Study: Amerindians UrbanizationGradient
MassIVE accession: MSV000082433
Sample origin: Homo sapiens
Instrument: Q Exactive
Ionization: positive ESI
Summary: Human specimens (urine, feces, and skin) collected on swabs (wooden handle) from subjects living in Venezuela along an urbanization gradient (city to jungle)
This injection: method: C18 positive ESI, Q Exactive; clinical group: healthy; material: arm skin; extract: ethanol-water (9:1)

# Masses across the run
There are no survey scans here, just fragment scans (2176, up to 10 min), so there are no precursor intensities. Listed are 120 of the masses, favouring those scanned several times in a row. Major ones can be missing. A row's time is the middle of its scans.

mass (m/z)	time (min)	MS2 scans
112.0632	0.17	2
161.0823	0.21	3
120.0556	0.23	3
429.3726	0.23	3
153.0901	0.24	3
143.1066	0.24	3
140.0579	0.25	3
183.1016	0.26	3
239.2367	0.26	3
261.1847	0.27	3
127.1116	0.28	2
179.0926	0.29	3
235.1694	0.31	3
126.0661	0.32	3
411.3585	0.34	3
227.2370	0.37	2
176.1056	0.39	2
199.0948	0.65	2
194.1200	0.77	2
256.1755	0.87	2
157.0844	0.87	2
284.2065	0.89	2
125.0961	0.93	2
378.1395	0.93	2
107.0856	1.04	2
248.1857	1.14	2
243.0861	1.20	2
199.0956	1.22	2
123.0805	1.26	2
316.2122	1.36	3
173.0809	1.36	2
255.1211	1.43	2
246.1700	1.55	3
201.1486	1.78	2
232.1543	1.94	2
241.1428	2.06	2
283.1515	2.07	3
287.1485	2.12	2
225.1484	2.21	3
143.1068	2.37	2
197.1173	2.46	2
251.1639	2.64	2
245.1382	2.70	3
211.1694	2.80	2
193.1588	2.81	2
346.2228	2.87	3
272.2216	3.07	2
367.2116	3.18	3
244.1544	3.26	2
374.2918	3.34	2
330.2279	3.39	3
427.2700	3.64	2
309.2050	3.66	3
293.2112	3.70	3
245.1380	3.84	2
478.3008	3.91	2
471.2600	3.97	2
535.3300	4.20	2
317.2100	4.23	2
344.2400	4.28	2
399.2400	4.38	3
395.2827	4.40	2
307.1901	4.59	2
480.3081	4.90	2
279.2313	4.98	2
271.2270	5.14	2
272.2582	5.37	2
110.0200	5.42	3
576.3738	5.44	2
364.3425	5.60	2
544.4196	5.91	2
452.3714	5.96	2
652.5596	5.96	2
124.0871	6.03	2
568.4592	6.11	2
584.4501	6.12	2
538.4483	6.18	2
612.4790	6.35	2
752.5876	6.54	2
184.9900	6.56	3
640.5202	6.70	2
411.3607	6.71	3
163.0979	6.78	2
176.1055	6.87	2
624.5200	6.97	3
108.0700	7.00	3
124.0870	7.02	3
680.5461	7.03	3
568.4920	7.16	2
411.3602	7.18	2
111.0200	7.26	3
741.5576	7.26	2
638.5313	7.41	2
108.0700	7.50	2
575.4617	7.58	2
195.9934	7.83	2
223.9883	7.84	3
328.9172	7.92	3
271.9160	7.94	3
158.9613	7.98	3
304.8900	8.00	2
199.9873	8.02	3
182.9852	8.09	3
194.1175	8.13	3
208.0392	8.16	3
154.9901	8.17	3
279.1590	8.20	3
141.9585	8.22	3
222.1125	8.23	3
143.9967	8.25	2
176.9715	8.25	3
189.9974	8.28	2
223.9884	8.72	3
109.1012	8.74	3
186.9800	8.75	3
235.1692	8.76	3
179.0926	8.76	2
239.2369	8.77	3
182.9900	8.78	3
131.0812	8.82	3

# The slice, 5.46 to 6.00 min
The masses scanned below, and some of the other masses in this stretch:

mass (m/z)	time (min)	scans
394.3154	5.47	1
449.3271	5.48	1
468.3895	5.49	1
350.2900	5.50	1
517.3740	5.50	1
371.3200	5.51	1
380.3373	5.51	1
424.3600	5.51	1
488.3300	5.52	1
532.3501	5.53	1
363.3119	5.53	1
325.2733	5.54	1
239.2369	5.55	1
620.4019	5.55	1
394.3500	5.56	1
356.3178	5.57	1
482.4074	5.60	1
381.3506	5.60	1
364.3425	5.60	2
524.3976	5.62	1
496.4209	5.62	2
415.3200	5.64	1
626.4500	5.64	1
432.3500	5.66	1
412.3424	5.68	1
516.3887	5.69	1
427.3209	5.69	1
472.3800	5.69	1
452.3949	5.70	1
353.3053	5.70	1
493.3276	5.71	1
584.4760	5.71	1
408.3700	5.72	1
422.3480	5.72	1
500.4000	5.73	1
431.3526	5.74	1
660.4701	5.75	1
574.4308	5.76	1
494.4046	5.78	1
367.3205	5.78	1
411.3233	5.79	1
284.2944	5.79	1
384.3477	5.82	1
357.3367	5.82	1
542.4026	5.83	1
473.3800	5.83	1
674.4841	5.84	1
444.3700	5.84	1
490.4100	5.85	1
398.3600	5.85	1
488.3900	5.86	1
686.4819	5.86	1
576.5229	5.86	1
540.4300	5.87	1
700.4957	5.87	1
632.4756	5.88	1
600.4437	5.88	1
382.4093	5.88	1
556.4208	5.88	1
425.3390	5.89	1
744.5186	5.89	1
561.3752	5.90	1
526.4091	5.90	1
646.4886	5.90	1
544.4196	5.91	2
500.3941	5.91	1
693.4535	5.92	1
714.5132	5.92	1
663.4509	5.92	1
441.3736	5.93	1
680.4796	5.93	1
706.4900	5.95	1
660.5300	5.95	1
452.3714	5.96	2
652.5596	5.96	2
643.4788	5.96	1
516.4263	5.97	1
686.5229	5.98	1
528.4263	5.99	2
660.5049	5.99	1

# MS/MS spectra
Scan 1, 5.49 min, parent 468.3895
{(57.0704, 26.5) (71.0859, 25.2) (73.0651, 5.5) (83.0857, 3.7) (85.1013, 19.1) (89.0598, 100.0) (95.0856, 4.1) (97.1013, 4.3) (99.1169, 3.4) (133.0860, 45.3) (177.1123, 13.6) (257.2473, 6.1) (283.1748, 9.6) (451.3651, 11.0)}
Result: [M+NH4]+ of C24H50O7; a weak lead is Hexaethylene glycol monododecyl ether, CCCCCCCCCCCCOCCOCCOCCOCCOCCOCCO or something close to it. Confidence 0.57. Likely class: Organooxygen compounds.
Peak assignments: 57.0704 C4H9+; 71.0859 C5H11+; 73.0651 C4H9O+; 85.1013 C6H13+; 95.0856 C7H11+; 97.1013 C7H13+; 257.2473 C16H33O2+; 283.1748 C12H27O7+; 451.3651 C24H51O7+

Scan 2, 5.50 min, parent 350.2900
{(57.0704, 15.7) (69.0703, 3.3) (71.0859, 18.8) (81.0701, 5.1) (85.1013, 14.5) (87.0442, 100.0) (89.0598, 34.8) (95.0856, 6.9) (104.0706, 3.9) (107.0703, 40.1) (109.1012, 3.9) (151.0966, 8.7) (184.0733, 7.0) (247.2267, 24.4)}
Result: Likely formula C18H36O5 ([M+NH4]+, ion C18H40NO5+). Confidence 0.80.
Peak assignments: 57.0704 C4H9+; 71.0859 C5H11+; 81.0701 C6H9+; 85.1013 C6H13+; 87.0442 C4H7O2+; 95.0856 C7H11+; 107.0703 C4H11O3+; 151.0966 C6H15O4+; 247.2267 C14H31O3+
Chance of each structure for C18H36O5 [M+NH4]+: 4-[2-(2-decoxyethoxy)ethoxy]butanoic acid, CCCCCCCCCCOCCOCCOCCCC(=O)O 20%; other 80%

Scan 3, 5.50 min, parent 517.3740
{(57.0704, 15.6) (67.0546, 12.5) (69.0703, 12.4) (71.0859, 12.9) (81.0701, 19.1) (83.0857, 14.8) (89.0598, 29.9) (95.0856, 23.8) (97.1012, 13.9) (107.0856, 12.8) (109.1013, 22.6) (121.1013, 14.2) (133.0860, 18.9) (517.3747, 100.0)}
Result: Ion formula probably C28H53O8+. Confidence 0.76.
Peak assignments: 57.0704 C4H9+; 67.0546 C5H7+; 69.0703 C5H9+; 71.0859 C5H11+; 81.0701 C6H9+; 83.0857 C6H11+; 95.0856 C7H11+; 97.1012 C7H13+; 107.0856 C8H11+; 109.1013 C8H13+; 517.3747 C28H53O8+ precursor

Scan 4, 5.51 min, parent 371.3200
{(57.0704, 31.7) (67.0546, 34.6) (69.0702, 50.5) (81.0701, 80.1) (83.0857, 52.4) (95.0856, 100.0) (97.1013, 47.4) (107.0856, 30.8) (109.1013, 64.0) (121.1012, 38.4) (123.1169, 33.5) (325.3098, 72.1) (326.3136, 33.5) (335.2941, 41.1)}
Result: Fragments with one fitting formula: 123.1169 C9H15+, 109.1013 C8H13+, 107.0856 C8H11+, 97.1013 C7H13+, 95.0856 C7H11+, 83.0857 C6H11+, 81.0701 C6H9+, 69.0702 C5H9+, 67.0546 C5H7+, 57.0704 C4H9+. No formula scored well. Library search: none.

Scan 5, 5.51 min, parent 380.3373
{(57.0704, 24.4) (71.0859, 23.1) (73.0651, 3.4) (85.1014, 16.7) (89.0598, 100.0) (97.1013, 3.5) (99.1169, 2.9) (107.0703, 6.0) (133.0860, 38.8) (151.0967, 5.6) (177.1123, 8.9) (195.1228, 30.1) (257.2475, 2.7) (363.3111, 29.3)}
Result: [M+NH4]+ of C20H42O5; probably 3,6,9,12-Tetraoxatetracosan-1-ol, CCCCCCCCCCCCOCCOCCOCCOCCO or a near isomer. Confidence 0.81. Likely class: Organooxygen compounds.
Peak assignments: 57.0704 C4H9+; 71.0859 C5H11+; 85.1014 C6H13+; 107.0703 C4H11O3+; 151.0967 C6H15O4+; 195.1228 C8H19O5+; 363.3111 C20H43O5+

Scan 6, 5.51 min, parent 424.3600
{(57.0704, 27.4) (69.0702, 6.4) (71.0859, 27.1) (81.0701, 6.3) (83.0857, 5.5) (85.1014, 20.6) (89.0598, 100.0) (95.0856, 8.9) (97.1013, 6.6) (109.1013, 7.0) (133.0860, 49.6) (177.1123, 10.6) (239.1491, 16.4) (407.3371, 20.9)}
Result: Fragments with one fitting formula: 109.1013 C8H13+, 97.1013 C7H13+, 95.0856 C7H11+, 89.0598 C4H9O2+, 85.1014 C6H13+, 83.0857 C6H11+, 81.0701 C6H9+, 71.0859 C5H11+, 69.0702 C5H9+, 57.0704 C4H9+. Possible markers: 89.0598 (polyethylene glycol unit). No formula scored well. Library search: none.

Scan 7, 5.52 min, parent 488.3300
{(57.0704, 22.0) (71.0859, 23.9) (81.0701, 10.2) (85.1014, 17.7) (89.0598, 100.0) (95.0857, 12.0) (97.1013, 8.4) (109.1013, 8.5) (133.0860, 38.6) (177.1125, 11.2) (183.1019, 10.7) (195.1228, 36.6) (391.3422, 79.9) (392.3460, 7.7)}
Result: Fragments with one fitting formula: 109.1013 C8H13+, 97.1013 C7H13+, 95.0857 C7H11+, 89.0598 C4H9O2+, 85.1014 C6H13+, 81.0701 C6H9+, 71.0859 C5H11+, 57.0704 C4H9+. Possible markers: 89.0598 (polyethylene glycol unit). No formula scored well. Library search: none.

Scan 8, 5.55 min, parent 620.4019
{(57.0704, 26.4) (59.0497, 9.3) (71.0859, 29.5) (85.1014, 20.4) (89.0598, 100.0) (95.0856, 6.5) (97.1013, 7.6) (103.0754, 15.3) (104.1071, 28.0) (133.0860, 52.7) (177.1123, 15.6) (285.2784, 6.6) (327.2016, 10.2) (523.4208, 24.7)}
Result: Ion formula C28H62NO11S+; adduct and structure open. Confidence 0.95. Likely class: Organic sulfuric acids and derivatives.
Peak assignments: 57.0704 C4H9+; 59.0497 C3H7O+; 71.0859 C5H11+; 85.1014 C6H13+; 89.0598 C4H9O2+; 95.0856 C7H11+; 97.1013 C7H13+; 103.0754 C5H11O2+; 177.1123 C8H17O4+; 285.2784 C18H37O2+; 327.2016 C14H31O8+; 523.4208 C28H59O8+

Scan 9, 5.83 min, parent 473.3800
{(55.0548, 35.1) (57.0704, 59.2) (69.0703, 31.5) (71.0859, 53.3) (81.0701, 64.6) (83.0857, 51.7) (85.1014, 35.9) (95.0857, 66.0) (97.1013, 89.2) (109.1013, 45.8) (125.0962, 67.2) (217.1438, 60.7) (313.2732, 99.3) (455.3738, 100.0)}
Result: Fragments with one fitting formula: 109.1013 C8H13+, 97.1013 C7H13+, 95.0857 C7H11+, 85.1014 C6H13+, 83.0857 C6H11+, 81.0701 C6H9+, 71.0859 C5H11+, 69.0703 C5H9+, 57.0704 C4H9+, 55.0548 C4H7+. No formula scored well. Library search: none.

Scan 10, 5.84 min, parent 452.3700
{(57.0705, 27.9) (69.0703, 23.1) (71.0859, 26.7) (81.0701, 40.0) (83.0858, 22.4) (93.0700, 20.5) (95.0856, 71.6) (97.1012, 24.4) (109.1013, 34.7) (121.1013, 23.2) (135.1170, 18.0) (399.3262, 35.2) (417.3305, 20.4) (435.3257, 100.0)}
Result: Fragments with one fitting formula: 135.1170 C10H15+, 109.1013 C8H13+, 97.1012 C7H13+, 95.0856 C7H11+, 93.0700 C7H9+, 83.0858 C6H11+, 81.0701 C6H9+, 71.0859 C5H11+, 69.0703 C5H9+, 57.0705 C4H9+. No formula scored well. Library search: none.

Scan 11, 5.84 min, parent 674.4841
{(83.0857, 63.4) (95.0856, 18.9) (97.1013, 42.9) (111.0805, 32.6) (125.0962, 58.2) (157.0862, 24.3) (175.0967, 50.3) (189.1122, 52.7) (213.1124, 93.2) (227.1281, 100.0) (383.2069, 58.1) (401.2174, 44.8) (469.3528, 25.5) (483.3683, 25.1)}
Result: Ion formula probably C36H68NO10+.
Peak assignments: 83.0857 C6H11+; 95.0856 C7H11+; 97.1013 C7H13+; 111.0805 C7H11O+; 157.0862 C8H13O3+; 175.0967 C8H15O4+; 189.1122 C9H17O4+; 213.1124 C11H17O4+; 227.1281 C12H19O4+; 401.2174 C20H33O8+; 469.3528 C27H49O6+; 483.3683 C28H51O6+

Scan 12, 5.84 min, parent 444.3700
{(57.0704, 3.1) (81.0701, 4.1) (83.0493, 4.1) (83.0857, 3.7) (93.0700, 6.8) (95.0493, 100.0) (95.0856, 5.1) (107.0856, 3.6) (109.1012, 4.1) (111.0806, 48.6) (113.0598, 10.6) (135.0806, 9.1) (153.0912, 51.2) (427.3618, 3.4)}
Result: Ion formula probably C25H50NO5+. Confidence 0.69.
Peak assignments: 81.0701 C6H9+; 83.0493 C5H7O+; 93.0700 C7H9+; 95.0493 C6H7O+; 95.0856 C7H11+; 109.1012 C8H13+; 111.0806 C7H11O+; 113.0598 C6H9O2+; 135.0806 C9H11O+; 153.0912 C9H13O2+

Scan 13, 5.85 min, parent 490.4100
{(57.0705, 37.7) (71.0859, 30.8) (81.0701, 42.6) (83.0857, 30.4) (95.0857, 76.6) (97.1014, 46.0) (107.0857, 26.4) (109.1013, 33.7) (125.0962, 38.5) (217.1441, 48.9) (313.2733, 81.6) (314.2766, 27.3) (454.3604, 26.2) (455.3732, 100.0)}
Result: Ion formula probably C27H56NO6+.
Peak assignments: 57.0705 C4H9+; 71.0859 C5H11+; 81.0701 C6H9+; 83.0857 C6H11+; 95.0857 C7H11+; 97.1014 C7H13+; 107.0857 C8H11+; 109.1013 C8H13+; 217.1441 C11H21O4+; 313.2733 C19H37O3+; 455.3732 C27H51O5+

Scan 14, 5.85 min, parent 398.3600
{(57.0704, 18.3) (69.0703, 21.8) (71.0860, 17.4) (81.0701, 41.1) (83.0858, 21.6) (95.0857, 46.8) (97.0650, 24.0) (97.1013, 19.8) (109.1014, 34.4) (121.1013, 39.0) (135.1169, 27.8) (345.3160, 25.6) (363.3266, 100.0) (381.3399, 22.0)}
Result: Fragments with one fitting formula: 135.1169 C10H15+, 109.1014 C8H13+, 97.1013 C7H13+, 97.0650 C6H9O+, 95.0857 C7H11+, 83.0858 C6H11+, 81.0701 C6H9+, 71.0860 C5H11+, 69.0703 C5H9+, 57.0704 C4H9+. No formula scored well. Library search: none.

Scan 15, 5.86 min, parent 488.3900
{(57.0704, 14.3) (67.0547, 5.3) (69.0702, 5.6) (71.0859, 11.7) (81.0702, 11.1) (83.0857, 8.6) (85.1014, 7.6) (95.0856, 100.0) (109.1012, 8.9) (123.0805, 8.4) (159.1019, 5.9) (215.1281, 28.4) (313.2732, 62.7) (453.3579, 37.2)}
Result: Fragments with one fitting formula: 159.1019 C8H15O3+, 109.1012 C8H13+, 95.0856 C7H11+, 85.1014 C6H13+, 83.0857 C6H11+, 81.0702 C6H9+, 71.0859 C5H11+, 69.0702 C5H9+, 67.0547 C5H7+, 57.0704 C4H9+. No formula scored well. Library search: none.

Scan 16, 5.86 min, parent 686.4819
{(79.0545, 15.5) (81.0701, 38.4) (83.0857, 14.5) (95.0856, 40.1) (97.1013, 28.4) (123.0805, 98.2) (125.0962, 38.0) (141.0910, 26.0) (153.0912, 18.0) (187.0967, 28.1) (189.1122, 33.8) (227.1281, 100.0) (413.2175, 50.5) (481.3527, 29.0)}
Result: Ion formula probably C37H68NO10+.
Peak assignments: 79.0545 C6H7+; 81.0701 C6H9+; 83.0857 C6H11+; 95.0856 C7H11+; 97.1013 C7H13+; 141.0910 C8H13O2+; 153.0912 C9H13O2+; 187.0967 C9H15O4+; 189.1122 C9H17O4+; 227.1281 C12H19O4+; 413.2175 C21H33O8+; 481.3527 C28H49O6+

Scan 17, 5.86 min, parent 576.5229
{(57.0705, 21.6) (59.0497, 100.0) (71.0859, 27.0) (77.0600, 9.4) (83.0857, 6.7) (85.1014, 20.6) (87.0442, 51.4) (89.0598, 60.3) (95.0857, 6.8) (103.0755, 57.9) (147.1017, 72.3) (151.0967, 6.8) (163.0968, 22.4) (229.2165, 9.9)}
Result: Fragments with one fitting formula: 163.0968 C7H15O4+, 151.0967 C6H15O4+, 147.1017 C7H15O3+, 103.0755 C5H11O2+, 95.0857 C7H11+, 89.0598 C4H9O2+, 87.0442 C4H7O2+, 85.1014 C6H13+, 83.0857 C6H11+, 77.0600 C3H9O2+, 71.0859 C5H11+, 59.0497 C3H7O+, 57.0705 C4H9+. Possible markers: 89.0598 (polyethylene glycol unit). No formula scored well. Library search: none.

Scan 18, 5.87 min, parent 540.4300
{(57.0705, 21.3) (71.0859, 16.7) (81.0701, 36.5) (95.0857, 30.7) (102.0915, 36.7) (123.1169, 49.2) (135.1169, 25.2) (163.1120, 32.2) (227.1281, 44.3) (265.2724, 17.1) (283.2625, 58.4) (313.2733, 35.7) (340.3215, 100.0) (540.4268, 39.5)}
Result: Fragments with one fitting formula: 163.1120 C11H15O+, 135.1169 C10H15+, 123.1169 C9H15+, 102.0915 C5H12NO+, 95.0857 C7H11+, 81.0701 C6H9+, 71.0859 C5H11+, 57.0705 C4H9+. No formula scored well. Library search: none.

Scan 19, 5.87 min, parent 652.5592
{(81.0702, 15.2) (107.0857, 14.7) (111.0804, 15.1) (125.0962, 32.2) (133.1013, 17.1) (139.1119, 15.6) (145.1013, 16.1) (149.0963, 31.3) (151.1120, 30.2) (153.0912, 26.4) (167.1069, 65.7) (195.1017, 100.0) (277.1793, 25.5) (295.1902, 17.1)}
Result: Fragments with one fitting formula: 151.1120 C10H15O+, 149.0963 C10H13O+, 145.1013 C11H13+, 139.1119 C9H15O+, 111.0804 C7H11O+, 107.0857 C8H11+, 81.0702 C6H9+. No formula scored well. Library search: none.

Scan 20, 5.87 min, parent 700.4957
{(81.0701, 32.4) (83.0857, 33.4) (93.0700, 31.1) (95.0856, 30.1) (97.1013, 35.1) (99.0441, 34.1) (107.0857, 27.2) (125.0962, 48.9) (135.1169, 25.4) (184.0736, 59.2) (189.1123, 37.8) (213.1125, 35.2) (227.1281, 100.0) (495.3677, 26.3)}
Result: Fragments with one fitting formula: 135.1169 C10H15+, 107.0857 C8H11+, 99.0441 C5H7O2+, 97.1013 C7H13+, 95.0856 C7H11+, 93.0700 C7H9+, 83.0857 C6H11+, 81.0701 C6H9+. No formula scored well. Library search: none.

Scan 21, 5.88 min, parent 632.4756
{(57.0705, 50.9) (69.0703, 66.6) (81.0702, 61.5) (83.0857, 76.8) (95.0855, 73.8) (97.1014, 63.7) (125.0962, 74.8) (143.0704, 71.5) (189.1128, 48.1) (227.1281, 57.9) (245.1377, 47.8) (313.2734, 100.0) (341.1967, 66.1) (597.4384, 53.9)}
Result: Ion formula probably C34H66NO9+.
Peak assignments: 57.0705 C4H9+; 69.0703 C5H9+; 81.0702 C6H9+; 83.0857 C6H11+; 95.0855 C7H11+; 97.1014 C7H13+; 143.0704 C7H11O3+; 189.1128 C9H17O4+; 227.1281 C12H19O4+; 245.1377 C12H21O5+; 313.2734 C19H37O3+; 341.1967 C18H29O6+; 597.4384 C34H61O8+

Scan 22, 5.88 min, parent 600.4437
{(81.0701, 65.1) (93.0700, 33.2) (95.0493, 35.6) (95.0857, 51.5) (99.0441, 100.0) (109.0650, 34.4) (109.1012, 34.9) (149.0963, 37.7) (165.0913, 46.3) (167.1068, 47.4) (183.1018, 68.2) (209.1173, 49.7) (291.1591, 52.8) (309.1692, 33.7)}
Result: Likely formula C33H58O8 ([M+NH4]+, ion C33H62NO8+). Confidence 0.80.
Peak assignments: 81.0701 C6H9+; 93.0700 C7H9+; 95.0493 C6H7O+; 95.0857 C7H11+; 99.0441 C5H7O2+; 109.0650 C7H9O+; 109.1012 C8H13+; 149.0963 C10H13O+; 165.0913 C10H13O2+; 167.1068 C10H15O2+; 183.1018 C10H15O3+; 209.1173 C12H17O3+; 291.1591 C17H23O4+; 309.1692 C17H25O5+

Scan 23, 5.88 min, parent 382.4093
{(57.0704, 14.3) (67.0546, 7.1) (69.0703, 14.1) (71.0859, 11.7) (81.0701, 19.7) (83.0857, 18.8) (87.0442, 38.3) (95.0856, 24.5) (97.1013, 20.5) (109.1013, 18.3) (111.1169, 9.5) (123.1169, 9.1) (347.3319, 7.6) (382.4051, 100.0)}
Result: Fragments with one fitting formula: 123.1169 C9H15+, 111.1169 C8H15+, 109.1013 C8H13+, 97.1013 C7H13+, 95.0856 C7H11+, 87.0442 C4H7O2+, 83.0857 C6H11+, 81.0701 C6H9+, 71.0859 C5H11+, 69.0703 C5H9+, 67.0546 C5H7+, 57.0704 C4H9+. No formula scored well. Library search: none.

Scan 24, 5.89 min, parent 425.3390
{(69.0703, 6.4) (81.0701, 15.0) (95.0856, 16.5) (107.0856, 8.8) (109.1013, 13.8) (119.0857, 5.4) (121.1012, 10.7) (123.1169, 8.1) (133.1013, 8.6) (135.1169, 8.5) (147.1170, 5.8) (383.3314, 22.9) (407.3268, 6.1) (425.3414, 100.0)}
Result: Fragments with one fitting formula: 147.1170 C11H15+, 135.1169 C10H15+, 123.1169 C9H15+, 119.0857 C9H11+, 109.1013 C8H13+, 107.0856 C8H11+, 95.0856 C7H11+, 81.0701 C6H9+, 69.0703 C5H9+. Formula candidates: C27H46NaO2+, score 0.08. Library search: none.

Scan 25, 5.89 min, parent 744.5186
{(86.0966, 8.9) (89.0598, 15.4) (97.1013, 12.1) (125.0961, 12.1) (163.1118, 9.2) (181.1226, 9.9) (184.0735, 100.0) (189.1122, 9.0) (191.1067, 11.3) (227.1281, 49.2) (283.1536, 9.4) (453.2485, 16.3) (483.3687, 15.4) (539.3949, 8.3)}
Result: Formula candidates: C40H75NO9P+, score 0.81. The first would be C40H74NO9P as [M+H]+. Assuming C40H75NO9P+: peaks explained: 483.3687 C28H51O6+, 283.1536 C15H23O5+, 227.1281 C12H19O4+, 191.1067 C12H15O2+, 189.1122 C9H17O4+, 184.0735 C5H15NO4P+, 181.1226 C11H17O2+, 163.1118 C11H15O+, 97.1013 C7H13+, 86.0966 C5H12N+. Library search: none.

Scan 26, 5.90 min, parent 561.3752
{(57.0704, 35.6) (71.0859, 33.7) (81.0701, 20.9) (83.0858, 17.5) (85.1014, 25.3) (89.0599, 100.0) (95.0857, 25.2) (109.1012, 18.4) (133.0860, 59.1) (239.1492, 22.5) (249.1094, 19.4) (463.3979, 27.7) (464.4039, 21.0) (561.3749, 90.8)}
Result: Losses from the precursor: H3PO4 to 463.3979. Fragments with one fitting formula: 109.1012 C8H13+, 95.0857 C7H11+, 89.0599 C4H9O2+, 85.1014 C6H13+, 83.0858 C6H11+, 81.0701 C6H9+, 71.0859 C5H11+, 57.0704 C4H9+. Possible markers: 89.0599 (polyethylene glycol unit). Formula candidates: C31H54NaO7+, score 0.11. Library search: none.

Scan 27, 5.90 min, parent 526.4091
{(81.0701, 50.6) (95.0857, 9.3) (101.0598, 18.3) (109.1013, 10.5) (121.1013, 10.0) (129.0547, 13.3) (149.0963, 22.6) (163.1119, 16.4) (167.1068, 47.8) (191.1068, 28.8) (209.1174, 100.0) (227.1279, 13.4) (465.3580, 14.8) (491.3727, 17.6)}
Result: Likely formula C30H52O6 ([M+NH4]+, ion C30H56NO6+). Confidence 0.78.
Peak assignments: 81.0701 C6H9+; 95.0857 C7H11+; 101.0598 C5H9O2+; 109.1013 C8H13+; 129.0547 C6H9O3+; 149.0963 C10H13O+; 163.1119 C11H15O+; 167.1068 C10H15O2+; 191.1068 C12H15O2+; 209.1174 C12H17O3+; 227.1279 C12H19O4+; 465.3580 C28H49O5+; 491.3727 C30H51O5+

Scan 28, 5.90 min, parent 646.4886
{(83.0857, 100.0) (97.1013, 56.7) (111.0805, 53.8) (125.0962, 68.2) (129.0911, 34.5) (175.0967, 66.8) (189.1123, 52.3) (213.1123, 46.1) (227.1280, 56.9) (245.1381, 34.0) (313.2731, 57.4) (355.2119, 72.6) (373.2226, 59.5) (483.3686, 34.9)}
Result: Ion formula probably C35H68NO9+.
Peak assignments: 83.0857 C6H11+; 97.1013 C7H13+; 111.0805 C7H11O+; 129.0911 C7H13O2+; 175.0967 C8H15O4+; 189.1123 C9H17O4+; 213.1123 C11H17O4+; 227.1280 C12H19O4+; 245.1381 C12H21O5+; 313.2731 C19H37O3+; 355.2119 C19H31O6+; 373.2226 C19H33O7+; 483.3686 C28H51O6+

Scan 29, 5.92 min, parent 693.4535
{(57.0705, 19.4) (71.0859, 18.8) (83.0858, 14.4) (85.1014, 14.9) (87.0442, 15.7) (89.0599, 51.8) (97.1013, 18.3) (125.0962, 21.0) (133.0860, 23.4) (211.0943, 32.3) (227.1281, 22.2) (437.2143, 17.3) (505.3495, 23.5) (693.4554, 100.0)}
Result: Ion formula probably C37H66NaO10+.
Peak assignments: 57.0705 C4H9+; 71.0859 C5H11+; 83.0858 C6H11+; 85.1014 C6H13+; 87.0442 C4H7O2+; 97.1013 C7H13+; 211.0943 C9H16NaO4+; 227.1281 C12H19O4+; 437.2143 C21H34NaO8+; 505.3495 C28H50NaO6+; 693.4554 C37H66NaO10+ precursor

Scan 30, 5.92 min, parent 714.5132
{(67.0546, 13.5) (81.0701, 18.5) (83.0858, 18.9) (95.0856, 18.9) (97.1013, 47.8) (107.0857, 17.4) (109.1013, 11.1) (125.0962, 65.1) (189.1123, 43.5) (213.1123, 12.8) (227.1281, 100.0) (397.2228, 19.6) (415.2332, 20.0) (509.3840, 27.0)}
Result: Ion formula probably C39H72NO10+.
Peak assignments: 67.0546 C5H7+; 81.0701 C6H9+; 83.0858 C6H11+; 95.0856 C7H11+; 97.1013 C7H13+; 107.0857 C8H11+; 109.1013 C8H13+; 189.1123 C9H17O4+; 213.1123 C11H17O4+; 227.1281 C12H19O4+; 397.2228 C21H33O7+; 415.2332 C21H35O8+; 509.3840 C30H53O6+

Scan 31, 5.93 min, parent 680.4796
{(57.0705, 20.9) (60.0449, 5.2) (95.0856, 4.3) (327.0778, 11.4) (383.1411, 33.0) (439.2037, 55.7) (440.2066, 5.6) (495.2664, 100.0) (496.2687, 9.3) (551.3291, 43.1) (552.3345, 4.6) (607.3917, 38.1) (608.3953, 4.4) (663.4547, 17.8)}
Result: [M+NH4]+ of C42H63O4P, probably Tris(2,4-di-tert-butylphenyl)phosphate, CC(C)(C)c1ccc(OP(=O)(Oc2ccc(C(C)(C)C)cc2C(C)(C)C)Oc2ccc(C(C)(C)C)cc2C(C)(C)C)c(C(C)(C)C)c1. Confidence 0.84.
Peak assignments: 57.0705 C4H9+ from *C(C)(C)C; 95.0856 C7H11+; 327.0778 C18H16O4P+; 383.1411 C22H24O4P+; 439.2037 C26H32O4P+; 495.2664 C30H40O4P+; 551.3291 C34H48O4P+; 607.3917 C38H56O4P+; 663.4547 C42H64O4P+
Chance of each structure for C42H63O4P [M+NH4]+: Tris(2,4-di-tert-butylphenyl)phosphate, CC(C)(C)c1ccc(OP(=O)(Oc2ccc(C(C)(C)C)cc2C(C)(C)C)Oc2ccc(C(C)(C)C)cc2C(C)(C)C)c(C(C)(C)C)c1 84%; other 16%

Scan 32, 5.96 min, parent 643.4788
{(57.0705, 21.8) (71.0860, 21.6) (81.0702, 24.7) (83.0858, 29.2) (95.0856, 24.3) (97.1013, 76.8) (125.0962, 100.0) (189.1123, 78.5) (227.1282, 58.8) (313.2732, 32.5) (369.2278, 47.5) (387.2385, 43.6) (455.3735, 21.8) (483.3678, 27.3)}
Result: Likely formula C36H66O9 ([M+H]+, ion C36H67O9+). Confidence 0.99.
Peak assignments: 57.0705 C4H9+; 71.0860 C5H11+; 81.0702 C6H9+; 83.0858 C6H11+; 95.0856 C7H11+; 97.1013 C7H13+; 189.1123 C9H17O4+; 227.1282 C12H19O4+; 313.2732 C19H37O3+; 369.2278 C20H33O6+; 387.2385 C20H35O7+; 455.3735 C27H51O5+; 483.3678 C28H51O6+

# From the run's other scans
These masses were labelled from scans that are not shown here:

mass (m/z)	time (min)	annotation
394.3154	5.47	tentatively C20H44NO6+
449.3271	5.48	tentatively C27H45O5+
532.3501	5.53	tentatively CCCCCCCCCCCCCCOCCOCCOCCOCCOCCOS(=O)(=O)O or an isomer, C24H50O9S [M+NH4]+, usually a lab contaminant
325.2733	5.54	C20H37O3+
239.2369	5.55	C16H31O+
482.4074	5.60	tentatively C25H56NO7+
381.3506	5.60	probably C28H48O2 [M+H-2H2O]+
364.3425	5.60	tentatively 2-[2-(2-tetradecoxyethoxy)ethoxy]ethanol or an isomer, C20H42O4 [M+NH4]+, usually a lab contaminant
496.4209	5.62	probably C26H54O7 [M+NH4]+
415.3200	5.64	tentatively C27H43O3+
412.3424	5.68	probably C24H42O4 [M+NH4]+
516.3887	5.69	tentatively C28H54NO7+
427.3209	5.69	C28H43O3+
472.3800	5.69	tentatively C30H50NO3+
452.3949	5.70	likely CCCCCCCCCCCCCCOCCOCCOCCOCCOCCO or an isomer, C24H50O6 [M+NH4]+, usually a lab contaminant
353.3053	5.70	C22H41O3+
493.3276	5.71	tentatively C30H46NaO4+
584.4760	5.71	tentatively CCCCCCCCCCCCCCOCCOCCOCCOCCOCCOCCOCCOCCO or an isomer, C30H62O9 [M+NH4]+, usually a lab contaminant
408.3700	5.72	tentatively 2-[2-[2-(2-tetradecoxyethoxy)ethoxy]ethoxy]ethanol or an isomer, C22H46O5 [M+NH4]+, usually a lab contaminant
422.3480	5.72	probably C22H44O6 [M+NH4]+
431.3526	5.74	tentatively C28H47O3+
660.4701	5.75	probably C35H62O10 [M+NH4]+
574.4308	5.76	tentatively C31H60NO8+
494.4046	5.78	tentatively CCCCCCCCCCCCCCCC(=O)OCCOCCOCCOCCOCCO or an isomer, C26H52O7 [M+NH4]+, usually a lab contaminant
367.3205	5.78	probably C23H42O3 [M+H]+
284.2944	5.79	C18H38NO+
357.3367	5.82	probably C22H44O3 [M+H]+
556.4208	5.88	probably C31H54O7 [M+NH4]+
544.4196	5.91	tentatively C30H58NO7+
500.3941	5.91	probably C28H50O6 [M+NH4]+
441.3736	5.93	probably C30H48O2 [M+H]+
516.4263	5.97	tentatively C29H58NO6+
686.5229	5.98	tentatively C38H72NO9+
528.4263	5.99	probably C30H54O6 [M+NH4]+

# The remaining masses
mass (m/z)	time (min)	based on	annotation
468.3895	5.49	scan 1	tentatively Hexaethylene glycol monododecyl ether or an isomer, C24H50O7 [M+NH4]+, usually a lab contaminant
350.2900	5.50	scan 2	probably C18H36O5 [M+NH4]+
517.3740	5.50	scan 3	tentatively C28H53O8+
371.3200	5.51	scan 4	no label
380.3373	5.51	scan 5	likely 3,6,9,12-Tetraoxatetracosan-1-ol or an isomer, C20H42O5 [M+NH4]+, usually a lab contaminant
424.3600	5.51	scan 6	no label
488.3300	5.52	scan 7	no label
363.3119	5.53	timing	probably [M+H]+ of the molecule that gives 380.3373 (likely 3,6,9,12-Tetraoxatetracosan-1-ol or an isomer), usually a lab contaminant
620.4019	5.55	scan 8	C28H62NO11S+
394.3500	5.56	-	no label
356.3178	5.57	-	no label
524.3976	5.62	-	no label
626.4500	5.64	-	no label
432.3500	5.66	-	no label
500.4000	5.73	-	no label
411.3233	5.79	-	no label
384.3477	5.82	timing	probably [M+NH4]+ of the molecule that gives 367.3205 (C23H42O3)
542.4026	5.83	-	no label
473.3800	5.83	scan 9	no label
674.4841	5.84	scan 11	tentatively C36H68NO10+
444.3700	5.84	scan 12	tentatively C25H50NO5+
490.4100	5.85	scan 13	tentatively C27H56NO6+
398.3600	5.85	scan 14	no label
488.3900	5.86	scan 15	no label
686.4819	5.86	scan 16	tentatively C37H68NO10+
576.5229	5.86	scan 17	no label
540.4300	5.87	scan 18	no label
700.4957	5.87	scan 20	no label
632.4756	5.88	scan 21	tentatively C34H66NO9+
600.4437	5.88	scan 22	probably C33H58O8 [M+NH4]+
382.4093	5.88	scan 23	no label
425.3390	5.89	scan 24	no label
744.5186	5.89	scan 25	no label
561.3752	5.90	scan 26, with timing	probably [M+Na]+ of the molecule that gives 556.4208 (C31H54O7)
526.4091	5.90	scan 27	probably C30H52O6 [M+NH4]+
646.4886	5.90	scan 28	tentatively C35H68NO9+
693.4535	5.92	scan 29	tentatively C37H66NaO10+
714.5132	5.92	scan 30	tentatively C39H72NO10+
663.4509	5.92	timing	probably [M+H]+ of the molecule that gives 680.4796 (likely Tris(2,4-di-tert-butylphenyl)phosphate), usually a lab contaminant
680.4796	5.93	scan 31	likely Tris(2,4-di-tert-butylphenyl)phosphate, C42H63O4P [M+NH4]+, usually a lab contaminant
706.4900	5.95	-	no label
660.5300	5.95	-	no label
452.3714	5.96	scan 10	no label
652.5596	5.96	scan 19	no label
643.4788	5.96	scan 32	probably C36H66O9 [M+H]+
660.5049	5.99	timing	probably [M+NH4]+ of the molecule that gives 643.4788 (C36H66O9)

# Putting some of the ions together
- At 5.51 min, 2 masses probably come from one molecule, likely 3,6,9,12-Tetraoxatetracosan-1-ol or an isomer (C20H42O5), usually a lab contaminant: 380.3373 [M+NH4]+ and 363.3119 [M+H]+.
- At 5.78 min, 2 masses probably come from one molecule, C23H42O3: 367.3205 [M+H]+ and 384.3477 [M+NH4]+.
- At 5.88 min, 2 masses probably come from one molecule, C31H54O7: 556.4208 [M+NH4]+ and 561.3752 [M+Na]+.
- At 5.93 min, 2 masses probably come from one molecule, likely Tris(2,4-di-tert-butylphenyl)phosphate (C42H63O4P), usually a lab contaminant: 680.4796 [M+NH4]+ and 663.4509 [M+H]+.
- At 5.96 min, 2 masses probably come from one molecule, C36H66O9: 643.4788 [M+H]+ and 660.5049 [M+NH4]+.